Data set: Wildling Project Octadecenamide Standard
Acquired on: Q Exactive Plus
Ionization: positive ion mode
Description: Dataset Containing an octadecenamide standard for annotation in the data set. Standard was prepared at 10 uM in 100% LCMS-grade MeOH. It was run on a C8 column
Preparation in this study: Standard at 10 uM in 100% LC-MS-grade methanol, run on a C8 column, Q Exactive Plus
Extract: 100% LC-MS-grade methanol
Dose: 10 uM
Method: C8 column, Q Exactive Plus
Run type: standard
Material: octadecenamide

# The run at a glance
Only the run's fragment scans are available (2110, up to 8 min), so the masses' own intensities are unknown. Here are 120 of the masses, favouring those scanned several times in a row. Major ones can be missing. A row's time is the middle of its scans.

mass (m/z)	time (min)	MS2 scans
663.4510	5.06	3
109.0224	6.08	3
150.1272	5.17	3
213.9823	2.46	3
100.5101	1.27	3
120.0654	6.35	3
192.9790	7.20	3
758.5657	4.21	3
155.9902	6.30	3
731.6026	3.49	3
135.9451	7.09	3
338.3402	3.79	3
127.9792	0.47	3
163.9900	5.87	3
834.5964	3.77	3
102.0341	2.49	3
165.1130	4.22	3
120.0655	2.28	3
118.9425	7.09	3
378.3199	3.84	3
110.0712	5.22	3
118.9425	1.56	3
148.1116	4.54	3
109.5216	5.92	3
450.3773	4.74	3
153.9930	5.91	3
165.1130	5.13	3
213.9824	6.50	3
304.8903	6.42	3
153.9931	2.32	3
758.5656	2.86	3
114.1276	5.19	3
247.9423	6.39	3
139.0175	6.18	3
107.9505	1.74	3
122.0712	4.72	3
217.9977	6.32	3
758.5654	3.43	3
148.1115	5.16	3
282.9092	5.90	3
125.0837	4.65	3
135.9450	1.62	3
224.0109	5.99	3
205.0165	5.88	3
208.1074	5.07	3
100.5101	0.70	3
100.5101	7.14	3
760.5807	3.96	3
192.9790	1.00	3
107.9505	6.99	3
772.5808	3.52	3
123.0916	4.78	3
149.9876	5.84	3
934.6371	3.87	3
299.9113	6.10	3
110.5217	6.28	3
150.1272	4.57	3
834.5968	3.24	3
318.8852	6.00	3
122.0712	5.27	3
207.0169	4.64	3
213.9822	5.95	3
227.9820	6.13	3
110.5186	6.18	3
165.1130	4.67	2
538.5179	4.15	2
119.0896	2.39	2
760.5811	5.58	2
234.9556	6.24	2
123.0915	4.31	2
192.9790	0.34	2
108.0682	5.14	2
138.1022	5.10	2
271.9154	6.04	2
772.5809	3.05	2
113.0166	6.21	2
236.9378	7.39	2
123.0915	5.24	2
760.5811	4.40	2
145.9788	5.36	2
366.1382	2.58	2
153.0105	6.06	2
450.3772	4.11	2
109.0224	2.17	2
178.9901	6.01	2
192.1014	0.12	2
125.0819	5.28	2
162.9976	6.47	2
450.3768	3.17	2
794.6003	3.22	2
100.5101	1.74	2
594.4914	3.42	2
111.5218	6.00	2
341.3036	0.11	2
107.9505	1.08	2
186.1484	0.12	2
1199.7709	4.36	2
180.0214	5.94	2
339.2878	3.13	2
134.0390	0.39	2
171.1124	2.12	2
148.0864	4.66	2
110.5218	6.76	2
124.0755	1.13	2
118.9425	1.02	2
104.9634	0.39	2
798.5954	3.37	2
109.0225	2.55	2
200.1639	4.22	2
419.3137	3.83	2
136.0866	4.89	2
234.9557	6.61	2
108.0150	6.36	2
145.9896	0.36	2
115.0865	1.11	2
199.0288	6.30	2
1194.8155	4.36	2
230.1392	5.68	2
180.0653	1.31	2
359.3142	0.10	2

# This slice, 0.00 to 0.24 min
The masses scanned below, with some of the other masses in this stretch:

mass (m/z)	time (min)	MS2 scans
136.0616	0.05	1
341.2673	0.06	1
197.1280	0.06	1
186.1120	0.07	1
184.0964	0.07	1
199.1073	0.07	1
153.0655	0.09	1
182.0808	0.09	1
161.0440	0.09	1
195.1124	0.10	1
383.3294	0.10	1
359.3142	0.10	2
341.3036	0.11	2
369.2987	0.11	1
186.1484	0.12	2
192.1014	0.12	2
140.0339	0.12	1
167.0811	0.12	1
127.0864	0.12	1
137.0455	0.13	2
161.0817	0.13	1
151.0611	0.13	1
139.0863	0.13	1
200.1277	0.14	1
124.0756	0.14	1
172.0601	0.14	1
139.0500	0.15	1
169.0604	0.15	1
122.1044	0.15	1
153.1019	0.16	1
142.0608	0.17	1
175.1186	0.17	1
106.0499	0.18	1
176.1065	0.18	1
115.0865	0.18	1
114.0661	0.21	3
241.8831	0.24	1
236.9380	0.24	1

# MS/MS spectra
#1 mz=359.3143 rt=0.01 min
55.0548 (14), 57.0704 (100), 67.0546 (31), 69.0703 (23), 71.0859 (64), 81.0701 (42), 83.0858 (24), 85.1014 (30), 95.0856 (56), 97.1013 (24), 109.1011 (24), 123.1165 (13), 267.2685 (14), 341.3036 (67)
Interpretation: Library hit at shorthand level: MG 18:0 | C21H42O4 | [M+H]+. Branching and the place of the chain on the backbone are not determined.
Annotated peaks:
  55.0548 C4H7+
  57.0704 C4H9+
  67.0546 C5H7+
  69.0703 C5H9+
  71.0859 C5H11+
  81.0701 C6H9+
  83.0858 C6H11+
  85.1014 C6H13+
  95.0856 C7H11+
  97.1013 C7H13+
  109.1011 C8H13+
  123.1165 C9H15+
  341.3036 C21H41O3+ loss of H2O

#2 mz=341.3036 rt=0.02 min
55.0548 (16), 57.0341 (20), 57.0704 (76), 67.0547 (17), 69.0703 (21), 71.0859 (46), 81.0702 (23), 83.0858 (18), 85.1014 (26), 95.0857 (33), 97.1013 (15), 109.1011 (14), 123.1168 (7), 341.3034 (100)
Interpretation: Appears at about the same time as scan 1, and together they fit one molecule, C21H42O4, as [M+H]+ there and [M+H-H2O]+ here. So this ion is probably C21H41O3+.
Annotated peaks:
  55.0548 C4H7+
  57.0341 C3H5O+
  57.0704 C4H9+
  67.0547 C5H7+
  69.0703 C5H9+
  71.0859 C5H11+
  81.0702 C6H9+
  83.0858 C6H11+
  85.1014 C6H13+
  95.0857 C7H11+
  97.1013 C7H13+
  109.1011 C8H13+
  123.1168 C9H15+
  341.3034 C21H41O3+ precursor

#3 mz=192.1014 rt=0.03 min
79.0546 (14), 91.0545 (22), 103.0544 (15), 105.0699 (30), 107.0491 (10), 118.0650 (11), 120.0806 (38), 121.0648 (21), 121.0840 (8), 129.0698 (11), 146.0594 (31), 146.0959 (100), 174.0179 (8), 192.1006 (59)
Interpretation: Ion formula C11H14NO2+; adduct and structure open. (p = 0.99).
Annotated peaks:
  79.0546 C6H7+ loss of C5H7NO2
  91.0545 C7H7+ loss of C4H7NO2
  103.0544 C8H7+ loss of C3H7NO2
  105.0699 C8H9+ loss of C3H5NO2
  107.0491 C7H7O+ loss of C4H7NO
  118.0650 C8H8N+ loss of C3H6O2
  120.0806 C8H10N+ loss of C3H4O2
  121.0648 C8H9O+ loss of C3H5NO
  129.0698 C10H9+ loss of CH5NO2
  146.0594 C9H8NO+ loss of C2H6O
  146.0959 C10H12N+ loss of CH2O2
  192.1006 C11H14NO2+ precursor

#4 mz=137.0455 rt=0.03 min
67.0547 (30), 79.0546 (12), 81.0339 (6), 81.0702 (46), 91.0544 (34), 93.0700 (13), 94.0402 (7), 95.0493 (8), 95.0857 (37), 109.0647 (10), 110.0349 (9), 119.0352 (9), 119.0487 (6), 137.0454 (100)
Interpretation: Ion formula C5H5N4O+; adduct and structure open. Much of the strong signal is not assigned to this ion.

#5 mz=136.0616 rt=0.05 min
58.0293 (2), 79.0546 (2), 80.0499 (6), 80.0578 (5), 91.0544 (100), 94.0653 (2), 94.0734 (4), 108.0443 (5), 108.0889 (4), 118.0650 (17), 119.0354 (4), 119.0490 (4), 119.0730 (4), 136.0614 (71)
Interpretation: Ion formula C5H6N5+; adduct and structure open. Much of the strong signal is not assigned to this ion.

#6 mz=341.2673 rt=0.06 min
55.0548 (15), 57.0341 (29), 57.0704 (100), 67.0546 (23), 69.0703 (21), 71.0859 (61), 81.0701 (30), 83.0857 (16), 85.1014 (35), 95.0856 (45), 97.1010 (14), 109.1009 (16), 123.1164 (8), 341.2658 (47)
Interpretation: Best ion formula, uncertain: C20H37O4+. The call may need more than this one scan. (p = 0.58).
Annotated peaks:
  55.0548 C4H7+
  57.0341 C3H5O+
  57.0704 C4H9+
  67.0546 C5H7+
  69.0703 C5H9+
  71.0859 C5H11+
  81.0701 C6H9+
  83.0857 C6H11+
  85.1014 C6H13+
  95.0856 C7H11+
  97.1010 C7H13+
  109.1009 C8H13+
  123.1164 C9H15+
  341.2658 C20H37O4+ precursor

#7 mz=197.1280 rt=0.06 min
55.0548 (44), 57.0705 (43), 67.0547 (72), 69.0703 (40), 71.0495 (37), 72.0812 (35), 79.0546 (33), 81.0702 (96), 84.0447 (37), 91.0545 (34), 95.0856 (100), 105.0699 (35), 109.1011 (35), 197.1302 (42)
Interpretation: Best ion formula, uncertain: C10H17N2O2+. (p = 0.55).
Annotated peaks:
  55.0548 C4H7+ loss of C6H10N2O2
  57.0705 C4H9+ loss of C6H8N2O2
  67.0547 C5H7+ loss of C5H10N2O2
  69.0703 C5H9+ loss of C5H8N2O2
  71.0495 C4H7O+ loss of C6H10N2O
  72.0812 C4H10N+ loss of C6H7NO2
  79.0546 C6H7+ loss of C4H10N2O2
  81.0702 C6H9+ loss of C4H8N2O2
  84.0447 C4H6NO+ loss of C6H11NO
  91.0545 C7H7+ loss of C3H10N2O2
  95.0856 C7H11+ loss of C3H6N2O2
  105.0699 C8H9+ loss of C2H8N2O2
  109.1011 C8H13+ loss of C2H4N2O2
  197.1302 C10H17N2O2+ precursor

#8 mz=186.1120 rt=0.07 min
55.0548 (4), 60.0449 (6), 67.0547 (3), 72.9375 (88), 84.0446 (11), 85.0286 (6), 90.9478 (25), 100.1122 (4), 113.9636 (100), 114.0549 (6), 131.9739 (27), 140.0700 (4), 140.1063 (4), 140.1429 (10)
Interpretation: Best ion formula, uncertain: C9H16NO3+. Much of the strong signal is not assigned to this ion.

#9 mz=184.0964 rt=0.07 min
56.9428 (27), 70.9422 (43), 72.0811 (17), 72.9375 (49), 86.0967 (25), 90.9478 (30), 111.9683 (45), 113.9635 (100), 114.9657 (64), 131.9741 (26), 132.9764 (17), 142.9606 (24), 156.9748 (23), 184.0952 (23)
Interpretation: Best ion formula, uncertain: C9H14NO3+. The call may need more than this one scan. Much of the strong signal is not assigned to this ion.

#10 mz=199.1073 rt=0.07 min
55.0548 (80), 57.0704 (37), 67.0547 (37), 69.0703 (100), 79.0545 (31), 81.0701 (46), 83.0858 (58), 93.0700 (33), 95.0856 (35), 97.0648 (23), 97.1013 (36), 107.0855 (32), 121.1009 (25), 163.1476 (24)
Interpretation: Ion formula C9H15N2O3+; adduct and structure open. (p = 0.99).
Annotated peaks:
  55.0548 C4H7+ loss of C5H8N2O3
  57.0704 C4H9+ loss of C5H6N2O3
  67.0547 C5H7+ loss of C4H8N2O3
  69.0703 C5H9+ loss of C4H6N2O3
  79.0545 C6H7+ loss of C3H8N2O3
  81.0701 C6H9+ loss of C3H6N2O3
  83.0858 C6H11+ loss of C3H4N2O3
  93.0700 C7H9+ loss of C2H6N2O3
  95.0856 C7H11+ loss of C2H4N2O3
  97.0648 C6H9O+ loss of C3H6N2O2
  97.1013 C7H13+ loss of C2H2N2O3
  107.0855 C8H11+ loss of CH4N2O3

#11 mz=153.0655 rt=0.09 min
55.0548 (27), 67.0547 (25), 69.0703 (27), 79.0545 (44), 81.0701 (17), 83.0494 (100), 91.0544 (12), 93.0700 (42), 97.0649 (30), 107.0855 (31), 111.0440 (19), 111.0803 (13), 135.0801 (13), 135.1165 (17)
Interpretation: Likely formula C7H8N2O2 ([M+H]+, ion C7H9N2O2+). (p = 0.82).
Annotated peaks:
  55.0548 C4H7+ loss of C3H2N2O2
  67.0547 C5H7+ loss of C2H2N2O2
  69.0703 C5H9+ loss of C2N2O2
  79.0545 C6H7+ loss of CH2N2O2
  81.0701 C6H9+ loss of CN2O2
  83.0494 C5H7O+ loss of C2H2N2O
  97.0649 C6H9O+ loss of CN2O
  111.0440 C6H7O2+ loss of CH2N2

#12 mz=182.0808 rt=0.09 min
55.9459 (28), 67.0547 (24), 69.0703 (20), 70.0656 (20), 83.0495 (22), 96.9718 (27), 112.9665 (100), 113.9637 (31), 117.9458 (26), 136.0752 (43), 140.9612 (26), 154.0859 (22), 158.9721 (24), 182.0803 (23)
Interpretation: Best ion formula, uncertain: C9H12NO3+. (p = 0.69).
Annotated peaks:
  67.0547 C5H7+ loss of C4H5NO3
  69.0703 C5H9+ loss of C4H3NO3
  70.0656 C4H8N+ loss of C5H4O3
  83.0495 C5H7O+ loss of C4H5NO2
  136.0752 C8H10NO+ loss of CH2O2
  154.0859 C8H12NO2+ loss of CO
  182.0803 C9H12NO3+ precursor

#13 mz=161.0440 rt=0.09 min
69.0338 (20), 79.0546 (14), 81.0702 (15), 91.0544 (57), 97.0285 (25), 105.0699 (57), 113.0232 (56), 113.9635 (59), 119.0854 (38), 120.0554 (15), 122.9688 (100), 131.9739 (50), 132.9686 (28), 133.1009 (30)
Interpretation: Best ion formula, uncertain: C6H9O5+. Much of the strong signal is not assigned to this ion.

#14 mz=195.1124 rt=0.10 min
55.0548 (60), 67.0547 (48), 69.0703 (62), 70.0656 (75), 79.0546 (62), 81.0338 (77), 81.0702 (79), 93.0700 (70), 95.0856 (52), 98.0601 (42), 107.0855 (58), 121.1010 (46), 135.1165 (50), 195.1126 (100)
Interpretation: Best ion formula, uncertain: C10H15N2O2+. The call may need more than this one scan. (p = 0.58).
Annotated peaks:
  55.0548 C4H7+ loss of C6H8N2O2
  67.0547 C5H7+ loss of C5H8N2O2
  69.0703 C5H9+ loss of C5H6N2O2
  70.0656 C4H8N+ loss of C6H7NO2
  79.0546 C6H7+ loss of C4H8N2O2
  81.0338 C5H5O+ loss of C5H10N2O
  81.0702 C6H9+ loss of C4H6N2O2
  93.0700 C7H9+ loss of C3H6N2O2
  95.0856 C7H11+ loss of C3H4N2O2
  98.0601 C5H8NO+ loss of C5H7NO
  107.0855 C8H11+ loss of C2H4N2O2
  121.1010 C9H13+ loss of CH2N2O2
  195.1126 C10H15N2O2+ precursor

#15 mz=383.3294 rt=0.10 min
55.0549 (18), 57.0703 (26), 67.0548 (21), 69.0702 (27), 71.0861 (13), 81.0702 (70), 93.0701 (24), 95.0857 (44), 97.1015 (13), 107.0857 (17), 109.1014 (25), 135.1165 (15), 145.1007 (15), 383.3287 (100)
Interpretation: [M+H]+ of C27H42O; a weak lead is 3,5-cholestadien-7-one, CC(C)CCCC(C)C1CCC2C3C(=O)C=C4C=CCCC4(C)C3CCC12C or something close to it. (p = 0.51).
Annotated peaks:
  55.0549 C4H7+
  57.0703 C4H9+
  67.0548 C5H7+
  69.0702 C5H9+
  71.0861 C5H11+
  81.0702 C6H9+
  93.0701 C7H9+
  95.0857 C7H11+
  97.1015 C7H13+
  107.0857 C8H11+
  109.1014 C8H13+
  135.1165 C10H15+
  145.1007 C11H13+
  383.3287 C27H43O+ precursor
Structure candidates for C27H42O [M+H]+, most likely first:
  3,5-cholestadien-7-one, CC(C)CCCC(C)C1CCC2C3C(=O)C=C4C=CCCC4(C)C3CCC12C, p=41%
  CC(C)CCCC(C)C1CCC2C3=CC=C4CC(=O)CCC4(C)C3CCC21C, p=20%
  CC(C)CCCC(C)C1CCC2C3=CC(=O)C4CC=CCC4(C)C3CCC21C, p=6%
  not listed, p=33%

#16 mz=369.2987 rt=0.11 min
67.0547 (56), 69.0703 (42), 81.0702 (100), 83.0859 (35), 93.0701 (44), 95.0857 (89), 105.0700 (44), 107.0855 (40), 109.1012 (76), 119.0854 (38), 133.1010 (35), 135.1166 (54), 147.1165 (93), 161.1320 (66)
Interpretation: C22H41O4+ fits the precursor's mass; [M+H]+ of C22H40O4. Structure not assigned.
Annotated peaks:
  67.0547 C5H7+
  69.0703 C5H9+
  81.0702 C6H9+
  83.0859 C6H11+
  93.0701 C7H9+
  95.0857 C7H11+
  105.0700 C8H9+
  107.0855 C8H11+
  109.1012 C8H13+
  119.0854 C9H11+
  133.1010 C10H13+
  135.1166 C10H15+
  147.1165 C11H15+
  161.1320 C12H17+

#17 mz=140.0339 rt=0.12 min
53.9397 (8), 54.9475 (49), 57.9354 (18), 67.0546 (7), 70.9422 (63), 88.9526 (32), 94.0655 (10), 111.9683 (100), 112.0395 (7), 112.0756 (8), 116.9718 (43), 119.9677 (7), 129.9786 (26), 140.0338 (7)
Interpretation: Best ion formula, uncertain: C6H6NO3+. Much of the strong signal is not assigned to this ion.

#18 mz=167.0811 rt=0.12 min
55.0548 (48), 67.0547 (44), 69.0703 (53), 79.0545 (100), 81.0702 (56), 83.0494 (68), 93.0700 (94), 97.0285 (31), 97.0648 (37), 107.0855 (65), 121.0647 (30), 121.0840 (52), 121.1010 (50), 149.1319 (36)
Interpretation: Likely formula C8H10N2O2 ([M+H]+, ion C8H11N2O2+). (p = 0.76).
Annotated peaks:
  55.0548 C4H7+ loss of C4H4N2O2
  67.0547 C5H7+ loss of C3H4N2O2
  69.0703 C5H9+ loss of C3H2N2O2
  79.0545 C6H7+ loss of C2H4N2O2
  81.0702 C6H9+ loss of C2H2N2O2
  83.0494 C5H7O+ loss of C3H4N2O
  93.0700 C7H9+ loss of CH2N2O2
  97.0285 C5H5O2+ loss of C3H6N2
  97.0648 C6H9O+ loss of C2H2N2O

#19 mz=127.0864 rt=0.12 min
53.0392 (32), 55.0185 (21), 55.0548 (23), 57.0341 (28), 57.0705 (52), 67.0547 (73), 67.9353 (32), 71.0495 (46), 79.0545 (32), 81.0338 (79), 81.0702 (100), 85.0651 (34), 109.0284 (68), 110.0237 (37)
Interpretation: Likely formula C6H10N2O ([M+H]+, ion C6H11N2O+). (p = 0.81).
Annotated peaks:
  53.0392 C4H5+ loss of C2H6N2O
  55.0185 C3H3O+ loss of C3H8N2
  55.0548 C4H7+ loss of C2H4N2O
  57.0341 C3H5O+ loss of C3H6N2
  57.0705 C4H9+ loss of C2H2N2O
  67.0547 C5H7+ loss of CH4N2O
  71.0495 C4H7O+ loss of C2H4N2
  81.0338 C5H5O+ loss of CH6N2
  85.0651 C5H9O+ loss of CH2N2

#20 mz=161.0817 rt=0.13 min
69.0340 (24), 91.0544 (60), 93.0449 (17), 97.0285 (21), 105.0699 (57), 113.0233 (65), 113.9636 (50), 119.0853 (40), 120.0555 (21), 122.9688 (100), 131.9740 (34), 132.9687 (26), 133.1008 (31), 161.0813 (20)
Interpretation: Best ion formula, uncertain: C8H9N4+. The call may need more than this one scan. Much of the strong signal is not assigned to this ion.

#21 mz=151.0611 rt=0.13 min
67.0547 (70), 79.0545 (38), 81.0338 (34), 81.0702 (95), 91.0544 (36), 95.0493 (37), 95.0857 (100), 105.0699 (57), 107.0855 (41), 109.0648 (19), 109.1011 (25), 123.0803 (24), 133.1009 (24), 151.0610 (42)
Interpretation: Likely formula C6H6N4O ([M+H]+, ion C6H7N4O+). Much of the strong signal is not assigned to this ion.

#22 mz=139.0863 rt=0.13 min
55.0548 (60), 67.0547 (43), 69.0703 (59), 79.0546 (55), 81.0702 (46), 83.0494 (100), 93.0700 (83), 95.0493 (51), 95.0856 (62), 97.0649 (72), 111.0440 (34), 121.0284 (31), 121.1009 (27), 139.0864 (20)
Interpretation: Ion formula C7H11N2O+; adduct and structure open. (p = 1.00).
Annotated peaks:
  55.0548 C4H7+ loss of C3H4N2O
  67.0547 C5H7+ loss of C2H4N2O
  69.0703 C5H9+ loss of C2H2N2O
  79.0546 C6H7+ loss of CH4N2O
  81.0702 C6H9+ loss of CH2N2O
  83.0494 C5H7O+ loss of C2H4N2
  95.0493 C6H7O+ loss of CH4N2
  97.0649 C6H9O+ loss of CH2N2
  139.0864 C7H11N2O+ precursor

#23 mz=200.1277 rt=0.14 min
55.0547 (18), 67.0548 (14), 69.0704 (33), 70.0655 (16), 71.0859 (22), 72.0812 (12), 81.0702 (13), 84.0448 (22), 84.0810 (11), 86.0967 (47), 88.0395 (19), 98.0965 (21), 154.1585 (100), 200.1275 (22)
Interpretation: Ion formula C10H18NO3+; adduct and structure open. (p = 0.98).
Annotated peaks:
  55.0547 C4H7+ loss of C6H11NO3
  67.0548 C5H7+ loss of C5H11NO3
  69.0704 C5H9+ loss of C5H9NO3
  70.0655 C4H8N+ loss of C6H10O3
  71.0859 C5H11+ loss of C5H7NO3
  72.0812 C4H10N+ loss of C6H8O3
  81.0702 C6H9+ loss of C4H9NO3
  84.0448 C4H6NO+ loss of C6H12O2
  84.0810 C5H10N+ loss of C5H8O3
  86.0967 C5H12N+ loss of C5H6O3
  88.0395 C3H6NO2+ loss of C7H12O
  98.0965 C6H12N+ loss of C4H6O3
  200.1275 C10H18NO3+ precursor

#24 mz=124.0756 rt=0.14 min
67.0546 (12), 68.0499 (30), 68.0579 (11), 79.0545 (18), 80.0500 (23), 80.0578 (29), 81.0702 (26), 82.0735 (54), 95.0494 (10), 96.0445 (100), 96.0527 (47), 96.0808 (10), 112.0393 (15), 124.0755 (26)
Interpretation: Likely formula C7H9NO ([M+H]+, ion C7H10NO+). (p = 0.86).
Annotated peaks:
  67.0546 C5H7+ loss of C2H3NO
  68.0499 C4H6N+ loss of C3H4O
  79.0545 C6H7+ loss of CH3NO
  80.0500 C5H6N+ loss of C2H4O
  81.0702 C6H9+ loss of HNCO
  95.0494 C6H7O+ loss of CH3N
  96.0445 C5H6NO+ loss of C2H4
  96.0808 C6H10N+ loss of CO
  124.0755 C7H10NO+ precursor
Structure candidates for C7H9NO [M+H]+, most likely first:
  1-Ethyl-1H-pyrrole-2-carbaldehyde, CCn1cccc1C=O, p=46%
  not listed, p=54%

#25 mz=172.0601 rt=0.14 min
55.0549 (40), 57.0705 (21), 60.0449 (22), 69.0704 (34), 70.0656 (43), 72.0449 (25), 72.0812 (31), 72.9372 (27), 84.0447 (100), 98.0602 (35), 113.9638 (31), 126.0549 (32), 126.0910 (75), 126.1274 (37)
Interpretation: Ion formula C7H10NO4+; adduct and structure open. (p = 1.00).
Annotated peaks:
  55.0549 C4H7+ loss of C3H3NO4
  57.0705 C4H9+ loss of C3HNO4
  60.0449 C2H6NO+ loss of C5H4O3
  69.0704 C5H9+ loss of C2HNO4
  70.0656 C4H8N+ loss of C3H2O4
  72.0449 C3H6NO+ loss of C4H4O3
  72.0812 C4H10N+ loss of C3O4
  84.0447 C4H6NO+ loss of C3H4O3
  98.0602 C5H8NO+ loss of C2H2O3
  126.0549 C6H8NO2+ loss of CH2O2
Structure candidates, most likely first:
  N-acetyl-dl-glutamic acid, CC(=O)NC(CCC(=O)O)C(=O)O as [M+H-H2O]+, p=24%
  2-(ethynylamino)pentanedioic acid, C#CNC(CCC(=O)O)C(=O)O as [M+H]+, p=6%
  CC(=O)C(=O)NC(C(=O)O)C(C)O as [M+H-H2O]+ (in silico), p=4%
  not listed, p=66%

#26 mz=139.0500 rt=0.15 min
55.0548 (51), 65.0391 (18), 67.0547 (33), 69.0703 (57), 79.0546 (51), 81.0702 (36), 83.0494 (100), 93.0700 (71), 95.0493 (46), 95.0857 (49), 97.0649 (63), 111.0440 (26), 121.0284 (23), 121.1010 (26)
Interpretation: Best ion formula, uncertain: C6H7N2O2+.

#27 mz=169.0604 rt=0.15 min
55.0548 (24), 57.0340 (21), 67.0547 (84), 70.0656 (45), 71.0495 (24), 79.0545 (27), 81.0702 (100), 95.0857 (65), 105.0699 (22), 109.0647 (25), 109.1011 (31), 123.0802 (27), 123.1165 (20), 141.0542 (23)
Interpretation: Small ions: 105.0699 C8H9+, 71.0495 C4H7O+, 70.0656 C4H8N+, 67.0547 C5H7+, 57.0340 C3H5O+, 55.0548 C4H7+. Commonly read as 70.0656 (proline immonium), though other structures fit.

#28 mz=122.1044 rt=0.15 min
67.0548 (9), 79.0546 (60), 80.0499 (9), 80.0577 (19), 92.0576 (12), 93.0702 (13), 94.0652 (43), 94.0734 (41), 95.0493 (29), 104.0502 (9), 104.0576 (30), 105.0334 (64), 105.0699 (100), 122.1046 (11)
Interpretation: Neutral losses: C2H4 to 94.0734.

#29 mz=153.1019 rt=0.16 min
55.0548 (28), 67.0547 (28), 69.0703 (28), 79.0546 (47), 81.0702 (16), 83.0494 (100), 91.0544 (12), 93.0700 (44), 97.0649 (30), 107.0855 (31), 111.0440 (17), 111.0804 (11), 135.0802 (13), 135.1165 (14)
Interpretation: Best ion formula, uncertain: C8H13N2O+. (p = 0.82).
Annotated peaks:
  55.0548 C4H7+ loss of C4H6N2O
  67.0547 C5H7+ loss of C3H6N2O
  69.0703 C5H9+ loss of C3H4N2O
  79.0546 C6H7+ loss of C2H6N2O
  81.0702 C6H9+ loss of C2H4N2O
  83.0494 C5H7O+ loss of C3H6N2
  91.0544 C7H7+ loss of CH6N2O
  93.0700 C7H9+ loss of CH4N2O
  97.0649 C6H9O+ loss of C2H4N2
  111.0804 C7H11O+ loss of CH2N2

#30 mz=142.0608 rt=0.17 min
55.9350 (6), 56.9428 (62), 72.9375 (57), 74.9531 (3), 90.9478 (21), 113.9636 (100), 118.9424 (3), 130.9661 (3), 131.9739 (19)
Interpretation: Likely inorganic or metal-containing ion. (p = 0.80)

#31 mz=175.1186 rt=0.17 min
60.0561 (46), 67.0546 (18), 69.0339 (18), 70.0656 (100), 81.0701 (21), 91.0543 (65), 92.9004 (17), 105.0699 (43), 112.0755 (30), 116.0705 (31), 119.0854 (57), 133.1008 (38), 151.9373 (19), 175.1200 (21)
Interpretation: Tentatively Arginine, NC(N)=NCCCC(N)C(=O)O (C6H14N4O2, [M+H]+).

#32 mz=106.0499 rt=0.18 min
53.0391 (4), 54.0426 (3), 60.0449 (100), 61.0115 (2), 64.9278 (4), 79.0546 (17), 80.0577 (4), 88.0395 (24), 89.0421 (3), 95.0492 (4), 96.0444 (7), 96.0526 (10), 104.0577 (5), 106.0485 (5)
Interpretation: [M+H]+ of C3H7NO3, probably SERINE, NC(CO)C(=O)O. (p = 0.82).
Annotated peaks:
  60.0449 C2H6NO+ loss of CH2O2
  88.0395 C3H6NO2+ loss of H2O
Structure candidates for C3H7NO3 [M+H]+, most likely first:
  SERINE, NC(CO)C(=O)O, p=82%
  not listed, p=18%

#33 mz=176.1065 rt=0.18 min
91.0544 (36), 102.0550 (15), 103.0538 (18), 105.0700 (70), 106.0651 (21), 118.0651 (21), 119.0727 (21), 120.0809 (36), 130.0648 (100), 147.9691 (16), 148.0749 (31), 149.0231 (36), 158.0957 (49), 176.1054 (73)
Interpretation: Ion formula C11H14NO+; adduct and structure open. (p = 0.97).
Annotated peaks:
  91.0544 C7H7+ loss of C4H7NO
  103.0538 C8H7+ loss of C3H7NO
  105.0700 C8H9+ loss of C3H5NO
  106.0651 C7H8N+ loss of C4H6O
  118.0651 C8H8N+ loss of C3H6O
  119.0727 C8H9N+•
  120.0809 C8H10N+ loss of C3H4O
  130.0648 C9H8N+ loss of C2H6O
  148.0749 C9H10NO+ loss of C2H4
  158.0957 C11H12N+ loss of H2O
  176.1054 C11H14NO+ precursor

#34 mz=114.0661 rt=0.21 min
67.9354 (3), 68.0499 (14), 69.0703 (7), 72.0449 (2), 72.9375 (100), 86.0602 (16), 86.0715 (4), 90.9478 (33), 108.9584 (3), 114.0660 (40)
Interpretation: Best ion formula, uncertain: C4H8N3O+. A better scan would help confirm this. Much of the strong signal is not assigned to this ion.

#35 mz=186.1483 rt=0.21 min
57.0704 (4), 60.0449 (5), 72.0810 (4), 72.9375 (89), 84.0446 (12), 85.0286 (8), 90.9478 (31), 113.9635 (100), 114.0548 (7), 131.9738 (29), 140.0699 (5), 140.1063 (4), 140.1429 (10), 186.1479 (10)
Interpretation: Best ion formula, uncertain: C10H20NO2+. Much of the strong signal is not assigned to this ion.

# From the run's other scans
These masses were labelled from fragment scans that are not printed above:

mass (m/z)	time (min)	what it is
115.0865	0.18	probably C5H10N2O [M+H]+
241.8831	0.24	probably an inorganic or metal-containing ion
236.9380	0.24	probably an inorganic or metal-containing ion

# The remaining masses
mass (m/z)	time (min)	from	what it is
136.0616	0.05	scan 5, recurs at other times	probably C5H6N5+ (the spectrum may be mixed) (perhaps background, or a peak's tail)
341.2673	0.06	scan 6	tentatively C20H37O4+
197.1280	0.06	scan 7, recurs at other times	tentatively C10H17N2O2+ (perhaps background, or a peak's tail)
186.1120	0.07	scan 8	tentatively C9H16NO3+ (the spectrum may be mixed)
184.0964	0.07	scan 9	tentatively C9H14NO3+ (the spectrum may be mixed)
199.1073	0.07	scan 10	C9H15N2O3+
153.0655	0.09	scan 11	probably C7H8N2O2 [M+H]+
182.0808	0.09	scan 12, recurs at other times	tentatively C9H12NO3+ (perhaps background, or a peak's tail)
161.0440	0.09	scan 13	tentatively C6H9O5+ (the spectrum may be mixed)
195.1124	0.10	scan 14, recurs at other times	tentatively C10H15N2O2+ (perhaps background, or a peak's tail)
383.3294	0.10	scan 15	tentatively 3,5-cholestadien-7-one or an isomer, C27H42O [M+H]+
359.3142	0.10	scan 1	putatively MG 18:0, C21H42O4 [M+H]+
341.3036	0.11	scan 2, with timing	probably [M+H-H2O]+ of the molecule that gives 359.3142 (putatively MG 18:0)
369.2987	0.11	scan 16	probably C22H40O4 [M+H]+
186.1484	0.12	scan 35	tentatively C10H20NO2+ (the spectrum may be mixed)
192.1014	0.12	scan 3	C11H14NO2+
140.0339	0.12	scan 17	tentatively C6H6NO3+ (the spectrum may be mixed)
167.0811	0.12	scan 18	probably C8H10N2O2 [M+H]+
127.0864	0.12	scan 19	probably C6H10N2O [M+H]+
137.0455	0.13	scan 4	probably C5H5N4O+ (the spectrum may be mixed)
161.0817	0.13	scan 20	tentatively C8H9N4+ (the spectrum may be mixed)
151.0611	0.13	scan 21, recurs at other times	probably C6H6N4O [M+H]+ (the spectrum may be mixed) (perhaps background, or a peak's tail)
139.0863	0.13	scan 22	C7H11N2O+
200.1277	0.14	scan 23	C10H18NO3+
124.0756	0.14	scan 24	probably C7H9NO [M+H]+
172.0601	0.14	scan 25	C7H10NO4+
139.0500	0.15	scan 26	tentatively C6H7N2O2+
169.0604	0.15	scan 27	unknown
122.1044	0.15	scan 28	unknown
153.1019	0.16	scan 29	tentatively C8H13N2O+
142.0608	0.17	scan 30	probably an inorganic or metal-containing ion
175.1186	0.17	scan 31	tentatively Arginine, C6H14N4O2 [M+H]+
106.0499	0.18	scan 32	likely SERINE, C3H7NO3 [M+H]+
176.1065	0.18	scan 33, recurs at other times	C11H14NO+ (perhaps background, or a peak's tail)
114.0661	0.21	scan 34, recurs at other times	tentatively C4H8N3O+ (the spectrum may be mixed) (perhaps background, or a peak's tail)

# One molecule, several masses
- At 0.10 min, 2 masses probably come from one molecule, putatively MG 18:0 (C21H42O4): 359.3142 [M+H]+ and 341.3036 [M+H-H2O]+.